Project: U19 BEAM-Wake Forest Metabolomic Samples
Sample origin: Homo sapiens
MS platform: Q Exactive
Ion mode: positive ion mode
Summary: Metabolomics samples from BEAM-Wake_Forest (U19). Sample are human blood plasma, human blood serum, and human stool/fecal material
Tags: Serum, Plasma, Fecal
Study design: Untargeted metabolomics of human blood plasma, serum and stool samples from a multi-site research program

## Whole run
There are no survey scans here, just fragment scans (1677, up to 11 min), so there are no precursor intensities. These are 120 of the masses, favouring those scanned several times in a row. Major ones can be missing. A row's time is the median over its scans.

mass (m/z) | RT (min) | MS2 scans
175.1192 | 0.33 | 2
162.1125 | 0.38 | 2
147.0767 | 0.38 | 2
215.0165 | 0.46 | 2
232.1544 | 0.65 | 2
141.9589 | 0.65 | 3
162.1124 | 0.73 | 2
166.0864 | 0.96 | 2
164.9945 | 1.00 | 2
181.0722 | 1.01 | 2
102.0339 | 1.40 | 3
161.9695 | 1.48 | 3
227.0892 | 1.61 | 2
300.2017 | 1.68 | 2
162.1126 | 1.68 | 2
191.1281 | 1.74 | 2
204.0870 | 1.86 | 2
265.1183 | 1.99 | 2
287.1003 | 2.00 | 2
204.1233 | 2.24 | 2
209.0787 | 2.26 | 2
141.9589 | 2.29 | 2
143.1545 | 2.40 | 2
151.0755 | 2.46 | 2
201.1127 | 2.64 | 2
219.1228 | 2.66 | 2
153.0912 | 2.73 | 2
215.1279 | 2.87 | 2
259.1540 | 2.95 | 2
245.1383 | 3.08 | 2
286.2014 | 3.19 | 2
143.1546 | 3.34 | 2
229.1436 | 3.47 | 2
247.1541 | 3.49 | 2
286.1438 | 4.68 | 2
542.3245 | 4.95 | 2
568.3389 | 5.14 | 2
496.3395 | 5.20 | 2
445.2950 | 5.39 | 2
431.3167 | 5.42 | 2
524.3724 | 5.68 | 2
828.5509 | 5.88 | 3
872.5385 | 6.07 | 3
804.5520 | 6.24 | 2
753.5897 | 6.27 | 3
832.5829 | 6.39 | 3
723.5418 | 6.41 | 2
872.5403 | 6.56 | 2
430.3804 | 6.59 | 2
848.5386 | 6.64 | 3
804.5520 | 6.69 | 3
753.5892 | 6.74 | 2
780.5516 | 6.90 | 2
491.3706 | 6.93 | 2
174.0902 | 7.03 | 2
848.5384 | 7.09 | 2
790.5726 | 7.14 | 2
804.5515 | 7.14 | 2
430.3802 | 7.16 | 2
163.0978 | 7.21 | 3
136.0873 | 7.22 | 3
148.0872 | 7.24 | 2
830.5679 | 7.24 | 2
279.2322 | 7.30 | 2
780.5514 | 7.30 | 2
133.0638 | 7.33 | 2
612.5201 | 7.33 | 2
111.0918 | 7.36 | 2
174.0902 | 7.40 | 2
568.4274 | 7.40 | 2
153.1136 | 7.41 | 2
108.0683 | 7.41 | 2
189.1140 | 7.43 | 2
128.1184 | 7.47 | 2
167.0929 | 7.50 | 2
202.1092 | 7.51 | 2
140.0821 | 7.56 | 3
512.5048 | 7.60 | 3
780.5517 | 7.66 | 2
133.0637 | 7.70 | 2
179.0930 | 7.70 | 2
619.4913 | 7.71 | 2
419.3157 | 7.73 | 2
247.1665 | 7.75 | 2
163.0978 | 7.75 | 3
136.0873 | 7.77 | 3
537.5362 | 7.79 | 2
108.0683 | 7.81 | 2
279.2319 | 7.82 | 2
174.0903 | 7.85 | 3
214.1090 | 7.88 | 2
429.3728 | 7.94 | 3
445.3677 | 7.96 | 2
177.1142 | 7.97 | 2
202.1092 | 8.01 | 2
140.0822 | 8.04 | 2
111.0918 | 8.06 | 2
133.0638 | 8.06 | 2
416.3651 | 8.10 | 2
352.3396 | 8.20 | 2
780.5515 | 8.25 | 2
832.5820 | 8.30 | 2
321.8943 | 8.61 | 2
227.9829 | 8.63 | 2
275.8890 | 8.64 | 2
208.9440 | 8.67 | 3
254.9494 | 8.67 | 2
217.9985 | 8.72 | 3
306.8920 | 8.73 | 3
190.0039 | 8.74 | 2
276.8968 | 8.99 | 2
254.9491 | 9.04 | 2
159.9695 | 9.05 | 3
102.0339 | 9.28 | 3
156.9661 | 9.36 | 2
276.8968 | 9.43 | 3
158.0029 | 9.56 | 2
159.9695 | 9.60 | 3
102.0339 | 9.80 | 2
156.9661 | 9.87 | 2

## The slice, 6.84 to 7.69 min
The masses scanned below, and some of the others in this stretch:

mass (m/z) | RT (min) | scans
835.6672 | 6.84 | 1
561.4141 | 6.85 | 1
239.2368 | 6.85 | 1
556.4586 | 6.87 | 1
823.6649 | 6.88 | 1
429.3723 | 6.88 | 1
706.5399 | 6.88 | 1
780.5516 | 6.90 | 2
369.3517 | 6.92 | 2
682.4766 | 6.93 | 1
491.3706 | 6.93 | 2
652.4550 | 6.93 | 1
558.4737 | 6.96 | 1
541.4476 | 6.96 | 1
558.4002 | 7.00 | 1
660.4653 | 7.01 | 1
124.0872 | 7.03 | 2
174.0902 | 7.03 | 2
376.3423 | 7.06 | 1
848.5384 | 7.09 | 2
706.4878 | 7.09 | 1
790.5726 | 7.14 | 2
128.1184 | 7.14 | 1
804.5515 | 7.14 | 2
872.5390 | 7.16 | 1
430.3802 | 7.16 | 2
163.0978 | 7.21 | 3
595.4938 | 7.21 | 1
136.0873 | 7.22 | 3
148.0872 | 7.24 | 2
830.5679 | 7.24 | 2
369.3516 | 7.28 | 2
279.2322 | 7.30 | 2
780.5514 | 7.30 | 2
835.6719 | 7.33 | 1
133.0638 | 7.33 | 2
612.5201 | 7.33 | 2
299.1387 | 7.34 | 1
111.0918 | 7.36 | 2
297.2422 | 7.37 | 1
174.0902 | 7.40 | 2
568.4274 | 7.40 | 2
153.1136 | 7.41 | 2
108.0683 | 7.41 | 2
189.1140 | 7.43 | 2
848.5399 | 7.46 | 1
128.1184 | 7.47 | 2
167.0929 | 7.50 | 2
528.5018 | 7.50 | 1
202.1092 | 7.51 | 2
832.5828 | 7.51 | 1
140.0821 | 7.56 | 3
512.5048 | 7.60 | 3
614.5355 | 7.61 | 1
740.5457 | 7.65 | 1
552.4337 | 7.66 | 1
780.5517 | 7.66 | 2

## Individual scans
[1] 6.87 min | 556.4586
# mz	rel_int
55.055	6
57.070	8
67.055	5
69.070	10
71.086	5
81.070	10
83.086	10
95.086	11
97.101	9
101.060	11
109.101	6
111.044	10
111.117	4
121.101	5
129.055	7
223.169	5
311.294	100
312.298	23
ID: Ion formula probably C32H62NO6+. Confidence 0.70.
Fragment ions:
  55.055 = C4H7+
  57.070 = C4H9+
  67.055 = C5H7+
  69.070 = C5H9+
  71.086 = C5H11+
  81.070 = C6H9+
  83.086 = C6H11+
  95.086 = C7H11+
  97.101 = C7H13+
  101.060 = C5H9O2+
  109.101 = C8H13+
  111.044 = C6H7O2+
  111.117 = C8H15+
  121.101 = C9H13+
  129.055 = C6H9O3+
  223.169 = C14H23O2+
  311.294 = C20H39O2+

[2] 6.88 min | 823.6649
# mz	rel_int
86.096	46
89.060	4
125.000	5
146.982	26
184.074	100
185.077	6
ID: Ion formula probably C46H93N2NaO6P+. Confidence 0.58.
Fragment ions:
  86.096 = C5H12N+
  146.982 = C2H5NaO4P+

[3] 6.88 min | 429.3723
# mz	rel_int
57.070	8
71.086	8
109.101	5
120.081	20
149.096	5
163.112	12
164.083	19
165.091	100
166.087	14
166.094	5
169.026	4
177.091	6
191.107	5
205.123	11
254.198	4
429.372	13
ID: Tentative formulas, best first: C29H49O2+ 0.53. If C29H49O2+: assigned product ions: 205.123 C13H17O2+, 191.107 C12H15O2+, 177.091 C11H13O2+, 165.091 C10H13O2+, 163.112 C11H15O+, 149.096 C10H13O+, 109.101 C8H13+, 71.086 C5H11+, 57.070 C4H9+.

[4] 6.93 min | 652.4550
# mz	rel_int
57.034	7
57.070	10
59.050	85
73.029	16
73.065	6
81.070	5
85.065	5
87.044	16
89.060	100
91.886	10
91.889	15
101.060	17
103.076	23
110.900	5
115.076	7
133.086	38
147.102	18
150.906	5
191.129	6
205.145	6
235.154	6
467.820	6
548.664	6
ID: Tentative formulas, best first: C33H67NO9P+ 0.78. Top candidate: [M+H]+ of C33H66NO9P. If C33H67NO9P+: fragments: 235.154 C11H23O5+, 205.145 C10H21O4+, 191.129 C9H19O4+, 147.102 C7H15O3+, 115.076 C6H11O2+, 103.076 C5H11O2+, 101.060 C5H9O2+, 87.044 C4H7O2+, 85.065 C5H9O+, 81.070 C6H9+, 73.065 C4H9O+, 73.029 C3H5O2+, 59.050 C3H7O+, 57.070 C4H9+, 57.034 C3H5O+.

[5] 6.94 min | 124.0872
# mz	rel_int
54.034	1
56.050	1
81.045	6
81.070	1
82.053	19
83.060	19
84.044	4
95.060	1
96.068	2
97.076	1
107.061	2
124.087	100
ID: The ion is C6H10N3+. Confidence 1.00.
Fragment ions:
  54.034 = C3H4N+ (loss of C3H6N2)
  56.050 = C3H6N+ (loss of C3H4N2)
  81.045 = C4H5N2+ (loss of C2H5N)
  83.060 = C4H7N2+ (loss of C2H3N)
  95.060 = C5H7N2+ (loss of CH3N)
  97.076 = C5H9N2+ (loss of HCN)
  107.061 = C6H7N2+ (loss of NH3)
  124.087 = C6H10N3+ (precursor)

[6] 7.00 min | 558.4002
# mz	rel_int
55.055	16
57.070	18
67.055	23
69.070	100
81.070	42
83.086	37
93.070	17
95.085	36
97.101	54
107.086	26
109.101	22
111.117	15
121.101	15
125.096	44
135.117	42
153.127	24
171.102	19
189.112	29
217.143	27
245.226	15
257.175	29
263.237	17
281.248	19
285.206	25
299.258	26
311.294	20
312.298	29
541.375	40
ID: C30H56NO8+; most likely C30H52O8 as [M+NH4]+. No structure assigned. This scan alone may not settle the call. Confidence 0.88.
Fragment ions:
  55.055 = C4H7+
  57.070 = C4H9+
  67.055 = C5H7+
  69.070 = C5H9+
  81.070 = C6H9+
  83.086 = C6H11+
  93.070 = C7H9+
  95.085 = C7H11+
  97.101 = C7H13+
  107.086 = C8H11+
  109.101 = C8H13+
  111.117 = C8H15+
  121.101 = C9H13+
  125.096 = C8H13O+
  135.117 = C10H15+
  153.127 = C10H17O+
  171.102 = C9H15O3+
  189.112 = C9H17O4+
  217.143 = C11H21O4+
  245.226 = C18H29+
  257.175 = C14H25O4+
  263.237 = C18H31O+
  281.248 = C18H33O2+
  285.206 = C16H29O4+
  299.258 = C18H35O3+
  311.294 = C20H39O2+
  541.375 = C30H53O8+ (loss of NH3)

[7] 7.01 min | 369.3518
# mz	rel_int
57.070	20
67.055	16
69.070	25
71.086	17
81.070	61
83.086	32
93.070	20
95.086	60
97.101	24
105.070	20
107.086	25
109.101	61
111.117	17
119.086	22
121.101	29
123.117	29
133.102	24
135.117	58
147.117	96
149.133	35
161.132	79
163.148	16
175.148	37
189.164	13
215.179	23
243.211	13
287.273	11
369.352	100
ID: The ion is C27H45+. Confidence 1.00. Class: Steroids and steroid derivatives.
Fragment ions:
  57.070 = C4H9+
  67.055 = C5H7+
  69.070 = C5H9+
  71.086 = C5H11+
  81.070 = C6H9+
  83.086 = C6H11+
  93.070 = C7H9+
  95.086 = C7H11+
  97.101 = C7H13+
  105.070 = C8H9+
  107.086 = C8H11+
  109.101 = C8H13+
  111.117 = C8H15+
  119.086 = C9H11+
  121.101 = C9H13+
  123.117 = C9H15+
  133.102 = C10H13+
  135.117 = C10H15+
  147.117 = C11H15+
  149.133 = C11H17+
  161.132 = C12H17+
  163.148 = C12H19+
  175.148 = C13H19+
  189.164 = C14H21+
  215.179 = C16H23+
  243.211 = C18H27+
  287.273 = C21H35+ (loss of C6H10)
  369.352 = C27H45+ (precursor)

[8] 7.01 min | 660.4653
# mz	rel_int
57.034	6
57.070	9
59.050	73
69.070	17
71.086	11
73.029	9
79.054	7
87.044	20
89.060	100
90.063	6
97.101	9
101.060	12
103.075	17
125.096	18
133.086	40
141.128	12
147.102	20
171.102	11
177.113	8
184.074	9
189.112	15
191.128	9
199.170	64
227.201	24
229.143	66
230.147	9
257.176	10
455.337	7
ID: Fragments with one fitting formula: 171.102 C9H15O3+, 147.102 C7H15O3+, 141.128 C9H17O+, 133.086 C6H13O3+, 125.096 C8H13O+, 103.075 C5H11O2+, 101.060 C5H9O2+, 97.101 C7H13+, 89.060 C4H9O2+, 87.044 C4H7O2+, 79.054 C6H7+, 73.029 C3H5O2+, 71.086 C5H11+, 69.070 C5H9+, 59.050 C3H7O+, 57.070 C4H9+, 57.034 C3H5O+. Commonly read as 133.086 (polyethylene glycol unit), 89.060 (polyethylene glycol unit), though other structures fit.

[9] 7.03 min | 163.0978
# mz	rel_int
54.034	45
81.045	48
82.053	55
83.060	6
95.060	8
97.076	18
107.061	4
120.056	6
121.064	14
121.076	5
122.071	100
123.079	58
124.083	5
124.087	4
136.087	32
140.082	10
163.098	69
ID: The ion is C8H11N4+. Confidence 1.00.
Fragment ions:
  54.034 = C3H4N+
  81.045 = C4H5N2+ (loss of C4H6N2)
  83.060 = C4H7N2+ (loss of C4H4N2)
  95.060 = C5H7N2+ (loss of C3H4N2)
  97.076 = C5H9N2+ (loss of C3H2N2)
  107.061 = C6H7N2+ (loss of C2H4N2)
  120.056 = C6H6N3+ (loss of C2H5N)
  121.064 = C6H7N3+•
  121.076 = C7H9N2+ (loss of CH2N2)
  122.071 = C6H8N3+ (loss of C2H3N)
  123.079 = C6H9N3+•
  124.087 = C6H10N3+ (loss of C2HN)
  136.087 = C7H10N3+ (loss of HCN)
  163.098 = C8H11N4+ (precursor)

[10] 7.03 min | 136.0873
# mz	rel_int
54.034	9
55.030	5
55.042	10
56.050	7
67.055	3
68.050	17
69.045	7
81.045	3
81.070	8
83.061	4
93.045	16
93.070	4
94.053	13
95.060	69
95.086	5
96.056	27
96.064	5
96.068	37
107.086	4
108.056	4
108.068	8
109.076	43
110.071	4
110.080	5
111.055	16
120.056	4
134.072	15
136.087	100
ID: The ion is C7H10N3+. Confidence 0.94.
Fragment ions:
  54.034 = C3H4N+ (loss of C4H6N2)
  55.030 = C2H3N2+ (loss of C5H7N)
  56.050 = C3H6N+ (loss of C4H4N2)
  67.055 = C5H7+ (loss of C2H3N3)
  68.050 = C4H6N+ (loss of C3H4N2)
  69.045 = C3H5N2+ (loss of C4H5N)
  81.045 = C4H5N2+ (loss of C3H5N)
  81.070 = C6H9+ (loss of CHN3)
  83.061 = C4H7N2+ (loss of C3H3N)
  93.045 = C5H5N2+ (loss of C2H5N)
  94.053 = C5H6N2+•
  95.060 = C5H7N2+ (loss of C2H3N)
  96.056 = C4H6N3+ (loss of C3H4)
  108.056 = C5H6N3+ (loss of C2H4)
  108.068 = C6H8N2+•
  109.076 = C6H9N2+ (loss of HCN)
  110.071 = C5H8N3+ (loss of C2H2)
  120.056 = C6H6N3+ (loss of CH4)
  136.087 = C7H10N3+ (precursor)

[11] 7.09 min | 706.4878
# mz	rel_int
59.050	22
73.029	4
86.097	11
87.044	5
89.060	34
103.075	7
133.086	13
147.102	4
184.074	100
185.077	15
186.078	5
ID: Fragments with one fitting formula: 133.086 C6H13O3+, 103.075 C5H11O2+, 89.060 C4H9O2+, 87.044 C4H7O2+, 86.097 C5H12N+, 59.050 C3H7O+. Commonly read as 89.060 (polyethylene glycol unit), though other structures fit.

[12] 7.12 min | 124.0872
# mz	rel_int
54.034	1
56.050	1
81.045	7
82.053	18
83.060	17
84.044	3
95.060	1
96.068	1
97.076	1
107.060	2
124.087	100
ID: The ion is C6H10N3+. Confidence 1.00.
Fragment ions:
  54.034 = C3H4N+ (loss of C3H6N2)
  56.050 = C3H6N+ (loss of C3H4N2)
  81.045 = C4H5N2+ (loss of C2H5N)
  83.060 = C4H7N2+ (loss of C2H3N)
  95.060 = C5H7N2+ (loss of CH3N)
  97.076 = C5H9N2+ (loss of HCN)
  107.060 = C6H7N2+ (loss of NH3)
  124.087 = C6H10N3+ (precursor)

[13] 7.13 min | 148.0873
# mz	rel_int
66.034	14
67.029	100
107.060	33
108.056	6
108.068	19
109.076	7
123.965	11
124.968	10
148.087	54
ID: The ion is C8H10N3+. Confidence 1.00.
Fragment ions:
  66.034 = C4H4N+ (loss of C4H6N2)
  67.029 = C3H3N2+ (loss of C5H7N)
  107.060 = C6H7N2+ (loss of C2H3N)
  108.056 = C5H6N3+ (loss of C3H4)
  108.068 = C6H8N2+•
  109.076 = C6H9N2+ (loss of C2HN)
  148.087 = C8H10N3+ (precursor)

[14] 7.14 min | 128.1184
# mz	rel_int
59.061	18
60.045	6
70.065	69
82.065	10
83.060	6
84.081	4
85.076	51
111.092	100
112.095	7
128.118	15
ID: The ion is C6H14N3+. Confidence 1.00.
Ranked candidates for C6H13N3 [M+H]+:
  10% 2-(2-methyl-4,5-dihydroimidazol-1-yl)ethanamine, CC1=NCCN1CCN
  90% other
Fragment ions:
  59.061 = C2H7N2+ (loss of C4H7N)
  70.065 = C4H8N+ (loss of C2H6N2)
  82.065 = C5H8N+ (loss of CH6N2)
  83.060 = C4H7N2+ (loss of C2H7N)
  84.081 = C5H10N+ (loss of CH4N2)
  85.076 = C4H9N2+ (loss of C2H5N)
  111.092 = C6H11N2+ (loss of NH3)
  128.118 = C6H14N3+ (precursor)

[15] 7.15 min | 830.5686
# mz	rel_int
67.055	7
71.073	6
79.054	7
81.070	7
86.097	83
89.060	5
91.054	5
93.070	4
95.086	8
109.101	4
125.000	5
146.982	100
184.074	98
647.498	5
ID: The ion is C46H82NNaO8P+. Confidence 0.92. Class: Glycerophospholipids.
Fragment ions:
  67.055 = C5H7+
  79.054 = C6H7+
  81.070 = C6H9+
  86.097 = C5H12N+
  91.054 = C7H7+
  93.070 = C7H9+
  95.086 = C7H11+
  109.101 = C8H13+
  146.982 = C2H5NaO4P+
  647.498 = C34H73NaO7P+

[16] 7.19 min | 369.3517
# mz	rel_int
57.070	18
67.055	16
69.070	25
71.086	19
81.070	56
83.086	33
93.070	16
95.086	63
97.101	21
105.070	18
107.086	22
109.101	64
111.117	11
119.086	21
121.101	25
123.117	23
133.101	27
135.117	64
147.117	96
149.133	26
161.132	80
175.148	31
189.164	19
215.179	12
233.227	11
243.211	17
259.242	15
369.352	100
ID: The ion is C27H45+. Confidence 1.00. Class: Steroids and steroid derivatives.
Fragment ions:
  57.070 = C4H9+
  67.055 = C5H7+
  69.070 = C5H9+
  71.086 = C5H11+
  81.070 = C6H9+
  83.086 = C6H11+
  93.070 = C7H9+
  95.086 = C7H11+
  97.101 = C7H13+
  105.070 = C8H9+
  107.086 = C8H11+
  109.101 = C8H13+
  111.117 = C8H15+
  119.086 = C9H11+
  121.101 = C9H13+
  123.117 = C9H15+
  133.101 = C10H13+
  135.117 = C10H15+
  147.117 = C11H15+
  149.133 = C11H17+
  161.132 = C12H17+
  175.148 = C13H19+
  189.164 = C14H21+
  215.179 = C16H23+
  233.227 = C17H29+
  243.211 = C18H27+
  259.242 = C19H31+
  369.352 = C27H45+ (precursor)

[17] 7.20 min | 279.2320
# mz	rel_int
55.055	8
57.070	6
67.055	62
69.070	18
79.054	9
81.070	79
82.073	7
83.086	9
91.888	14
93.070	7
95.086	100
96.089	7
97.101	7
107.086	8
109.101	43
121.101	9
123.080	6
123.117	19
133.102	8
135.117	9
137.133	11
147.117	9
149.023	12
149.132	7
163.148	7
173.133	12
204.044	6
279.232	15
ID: The ion is C18H31O2+. Confidence 1.00. Class: Fatty Acyls.
Fragment ions:
  55.055 = C4H7+
  57.070 = C4H9+
  67.055 = C5H7+
  69.070 = C5H9+
  79.054 = C6H7+
  81.070 = C6H9+
  83.086 = C6H11+
  93.070 = C7H9+
  95.086 = C7H11+
  97.101 = C7H13+
  107.086 = C8H11+
  109.101 = C8H13+
  121.101 = C9H13+
  123.080 = C8H11O+
  123.117 = C9H15+
  133.102 = C10H13+
  135.117 = C10H15+
  137.133 = C10H17+
  147.117 = C11H15+
  149.132 = C11H17+
  163.148 = C12H19+
  279.232 = C18H31O2+ (precursor)

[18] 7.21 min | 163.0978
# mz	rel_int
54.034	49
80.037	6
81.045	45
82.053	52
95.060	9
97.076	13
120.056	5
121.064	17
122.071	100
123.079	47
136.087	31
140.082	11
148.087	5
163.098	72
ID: The ion is C8H11N4+. Confidence 1.00.
Fragment ions:
  54.034 = C3H4N+
  81.045 = C4H5N2+ (loss of C4H6N2)
  95.060 = C5H7N2+ (loss of C3H4N2)
  97.076 = C5H9N2+ (loss of C3H2N2)
  120.056 = C6H6N3+ (loss of C2H5N)
  121.064 = C6H7N3+•
  122.071 = C6H8N3+ (loss of C2H3N)
  123.079 = C6H9N3+•
  136.087 = C7H10N3+ (loss of HCN)
  163.098 = C8H11N4+ (precursor)

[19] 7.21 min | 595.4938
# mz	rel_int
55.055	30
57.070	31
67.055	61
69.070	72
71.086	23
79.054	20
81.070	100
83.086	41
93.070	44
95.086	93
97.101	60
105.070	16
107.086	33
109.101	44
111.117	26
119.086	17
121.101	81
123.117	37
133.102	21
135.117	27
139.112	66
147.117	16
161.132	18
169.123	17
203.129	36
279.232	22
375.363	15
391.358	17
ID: C36H67O6+; most likely C36H66O6 as [M+H]+. No structure assigned. Confidence 0.85.
Fragment ions:
  55.055 = C4H7+
  57.070 = C4H9+
  67.055 = C5H7+
  69.070 = C5H9+
  71.086 = C5H11+
  79.054 = C6H7+
  81.070 = C6H9+
  83.086 = C6H11+
  93.070 = C7H9+
  95.086 = C7H11+
  97.101 = C7H13+
  105.070 = C8H9+
  107.086 = C8H11+
  109.101 = C8H13+
  111.117 = C8H15+
  119.086 = C9H11+
  121.101 = C9H13+
  123.117 = C9H15+
  133.102 = C10H13+
  135.117 = C10H15+
  139.112 = C9H15O+
  147.117 = C11H15+
  161.132 = C12H17+
  169.123 = C10H17O2+
  203.129 = C10H19O4+
  279.232 = C18H31O2+
  375.363 = C26H47O+
  391.358 = C26H47O2+

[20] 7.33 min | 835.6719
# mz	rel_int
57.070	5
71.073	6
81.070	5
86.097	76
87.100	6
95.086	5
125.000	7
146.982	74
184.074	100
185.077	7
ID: Fragments with one fitting formula: 86.097 C5H12N+, 81.070 C6H9+.

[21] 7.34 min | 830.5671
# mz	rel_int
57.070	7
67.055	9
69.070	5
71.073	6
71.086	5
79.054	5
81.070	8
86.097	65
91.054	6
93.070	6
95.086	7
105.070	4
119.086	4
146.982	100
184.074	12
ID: Probably PC 38:5, C46H82NO8P, as [M+Na]+. Confidence 0.82.
Fragment ions:
  57.070 = C4H9+
  67.055 = C5H7+
  69.070 = C5H9+
  71.086 = C5H11+
  79.054 = C6H7+
  81.070 = C6H9+
  86.097 = C5H12N+
  91.054 = C7H7+
  93.070 = C7H9+
  95.086 = C7H11+
  105.070 = C8H9+
  119.086 = C9H11+
  146.982 = C2H5NaO4P+

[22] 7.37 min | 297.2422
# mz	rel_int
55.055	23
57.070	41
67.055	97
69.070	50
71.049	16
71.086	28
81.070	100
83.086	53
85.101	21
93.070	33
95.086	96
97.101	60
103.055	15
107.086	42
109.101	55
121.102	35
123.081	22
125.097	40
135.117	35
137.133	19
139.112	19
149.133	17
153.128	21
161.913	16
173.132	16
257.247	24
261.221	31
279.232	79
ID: Probably FA 18:2;O, C18H32O3, as [M+H]+. Confidence 0.79.
Fragment ions:
  55.055 = C4H7+
  57.070 = C4H9+
  67.055 = C5H7+
  69.070 = C5H9+
  71.049 = C4H7O+
  71.086 = C5H11+
  81.070 = C6H9+
  83.086 = C6H11+
  85.101 = C6H13+
  93.070 = C7H9+
  95.086 = C7H11+
  97.101 = C7H13+
  103.055 = C8H7+
  107.086 = C8H11+
  109.101 = C8H13+
  121.102 = C9H13+
  123.081 = C8H11O+
  125.097 = C8H13O+
  135.117 = C10H15+
  137.133 = C10H17+
  139.112 = C9H15O+
  149.133 = C11H17+
  153.128 = C10H17O+
  261.221 = C18H29O+ (loss of 2 H2O)
  279.232 = C18H31O2+ (loss of H2O)

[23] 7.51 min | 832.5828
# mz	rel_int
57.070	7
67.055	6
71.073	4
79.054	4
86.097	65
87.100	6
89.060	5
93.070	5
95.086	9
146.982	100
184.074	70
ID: C46H84NNaO8P+; most likely C46H84NO8P as [M+Na]+. No structure assigned. Confidence 0.81. Class: Glycerophospholipids.
Fragment ions:
  57.070 = C4H9+
  67.055 = C5H7+
  79.054 = C6H7+
  86.097 = C5H12N+
  93.070 = C7H9+
  95.086 = C7H11+
  146.982 = C2H5NaO4P+

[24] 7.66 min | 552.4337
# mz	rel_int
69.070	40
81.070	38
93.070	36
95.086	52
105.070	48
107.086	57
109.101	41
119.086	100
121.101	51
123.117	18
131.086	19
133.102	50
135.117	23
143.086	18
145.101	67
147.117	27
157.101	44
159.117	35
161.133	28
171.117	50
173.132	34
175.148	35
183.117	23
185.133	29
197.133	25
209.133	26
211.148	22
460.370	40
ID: Fragments with one fitting formula: 173.132 C13H17+, 171.117 C13H15+, 161.133 C12H17+, 159.117 C12H15+, 157.101 C12H13+, 147.117 C11H15+, 145.101 C11H13+, 143.086 C11H11+, 135.117 C10H15+, 133.102 C10H13+, 131.086 C10H11+, 123.117 C9H15+, 121.101 C9H13+, 119.086 C9H11+, 109.101 C8H13+, 107.086 C8H11+, 105.070 C8H9+, 95.086 C7H11+, 93.070 C7H9+, 81.070 C6H9+, 69.070 C5H9+.

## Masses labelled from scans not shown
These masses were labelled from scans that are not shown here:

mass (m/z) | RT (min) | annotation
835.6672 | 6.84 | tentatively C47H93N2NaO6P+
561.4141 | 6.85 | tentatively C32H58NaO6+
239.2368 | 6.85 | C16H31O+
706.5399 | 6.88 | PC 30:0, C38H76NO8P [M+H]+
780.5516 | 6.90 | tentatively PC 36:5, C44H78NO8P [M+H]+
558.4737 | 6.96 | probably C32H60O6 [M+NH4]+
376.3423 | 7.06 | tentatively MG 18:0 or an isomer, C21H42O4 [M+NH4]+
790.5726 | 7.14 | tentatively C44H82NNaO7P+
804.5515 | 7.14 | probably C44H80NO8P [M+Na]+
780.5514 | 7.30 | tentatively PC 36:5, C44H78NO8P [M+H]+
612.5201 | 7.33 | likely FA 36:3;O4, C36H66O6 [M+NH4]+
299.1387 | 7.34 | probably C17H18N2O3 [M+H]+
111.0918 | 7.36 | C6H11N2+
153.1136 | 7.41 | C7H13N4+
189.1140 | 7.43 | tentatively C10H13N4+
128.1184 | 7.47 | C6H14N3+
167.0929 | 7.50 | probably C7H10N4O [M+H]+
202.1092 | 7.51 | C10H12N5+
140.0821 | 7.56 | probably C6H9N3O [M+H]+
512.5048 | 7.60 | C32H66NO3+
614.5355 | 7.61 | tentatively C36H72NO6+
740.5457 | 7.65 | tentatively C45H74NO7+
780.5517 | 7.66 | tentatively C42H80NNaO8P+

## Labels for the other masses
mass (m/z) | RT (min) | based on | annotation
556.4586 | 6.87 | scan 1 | tentatively C32H62NO6+
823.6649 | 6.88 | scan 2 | tentatively C46H93N2NaO6P+
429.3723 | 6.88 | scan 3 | unknown
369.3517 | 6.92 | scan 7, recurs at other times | C27H45+ (perhaps background, or a peak's tail)
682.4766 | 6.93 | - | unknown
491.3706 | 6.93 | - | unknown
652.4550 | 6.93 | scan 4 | unknown
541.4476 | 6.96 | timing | probably [M+H]+ of the molecule that gives 558.4737 (C32H60O6)
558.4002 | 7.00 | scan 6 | probably C30H52O8 [M+NH4]+
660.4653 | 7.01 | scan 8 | unknown
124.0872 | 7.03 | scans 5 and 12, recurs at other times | C6H10N3+ (perhaps background, or a peak's tail)
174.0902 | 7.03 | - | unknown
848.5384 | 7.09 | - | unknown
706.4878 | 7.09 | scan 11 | unknown
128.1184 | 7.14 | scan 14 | C6H14N3+
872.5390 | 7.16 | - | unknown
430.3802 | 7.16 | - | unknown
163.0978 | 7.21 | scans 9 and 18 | C8H11N4+
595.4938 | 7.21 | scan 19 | probably C36H66O6 [M+H]+
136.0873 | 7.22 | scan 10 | C7H10N3+
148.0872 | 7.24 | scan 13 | C8H10N3+
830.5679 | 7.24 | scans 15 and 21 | likely PC 38:5, C46H82NO8P [M+Na]+
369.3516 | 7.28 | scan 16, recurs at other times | C27H45+ (perhaps background, or a peak's tail)
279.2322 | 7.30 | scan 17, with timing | probably [M+H-H2O]+ of the molecule that gives 297.2422 (likely FA 18:2;O)
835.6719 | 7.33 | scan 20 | unknown
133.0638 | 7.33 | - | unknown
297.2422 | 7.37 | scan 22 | likely FA 18:2;O, C18H32O3 [M+H]+
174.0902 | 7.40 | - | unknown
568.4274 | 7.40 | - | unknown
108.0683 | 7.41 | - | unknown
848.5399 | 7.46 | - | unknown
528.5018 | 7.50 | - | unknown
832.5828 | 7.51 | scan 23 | probably C46H84NO8P [M+Na]+
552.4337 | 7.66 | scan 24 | unknown

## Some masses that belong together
- At 6.96 min, 2 masses probably come from one molecule, C32H60O6: 558.4737 [M+NH4]+ and 541.4476 [M+H]+.
- At 7.37 min, 2 masses probably come from one molecule, likely FA 18:2;O (C18H32O3): 297.2422 [M+H]+ and 279.2322 [M+H-H2O]+.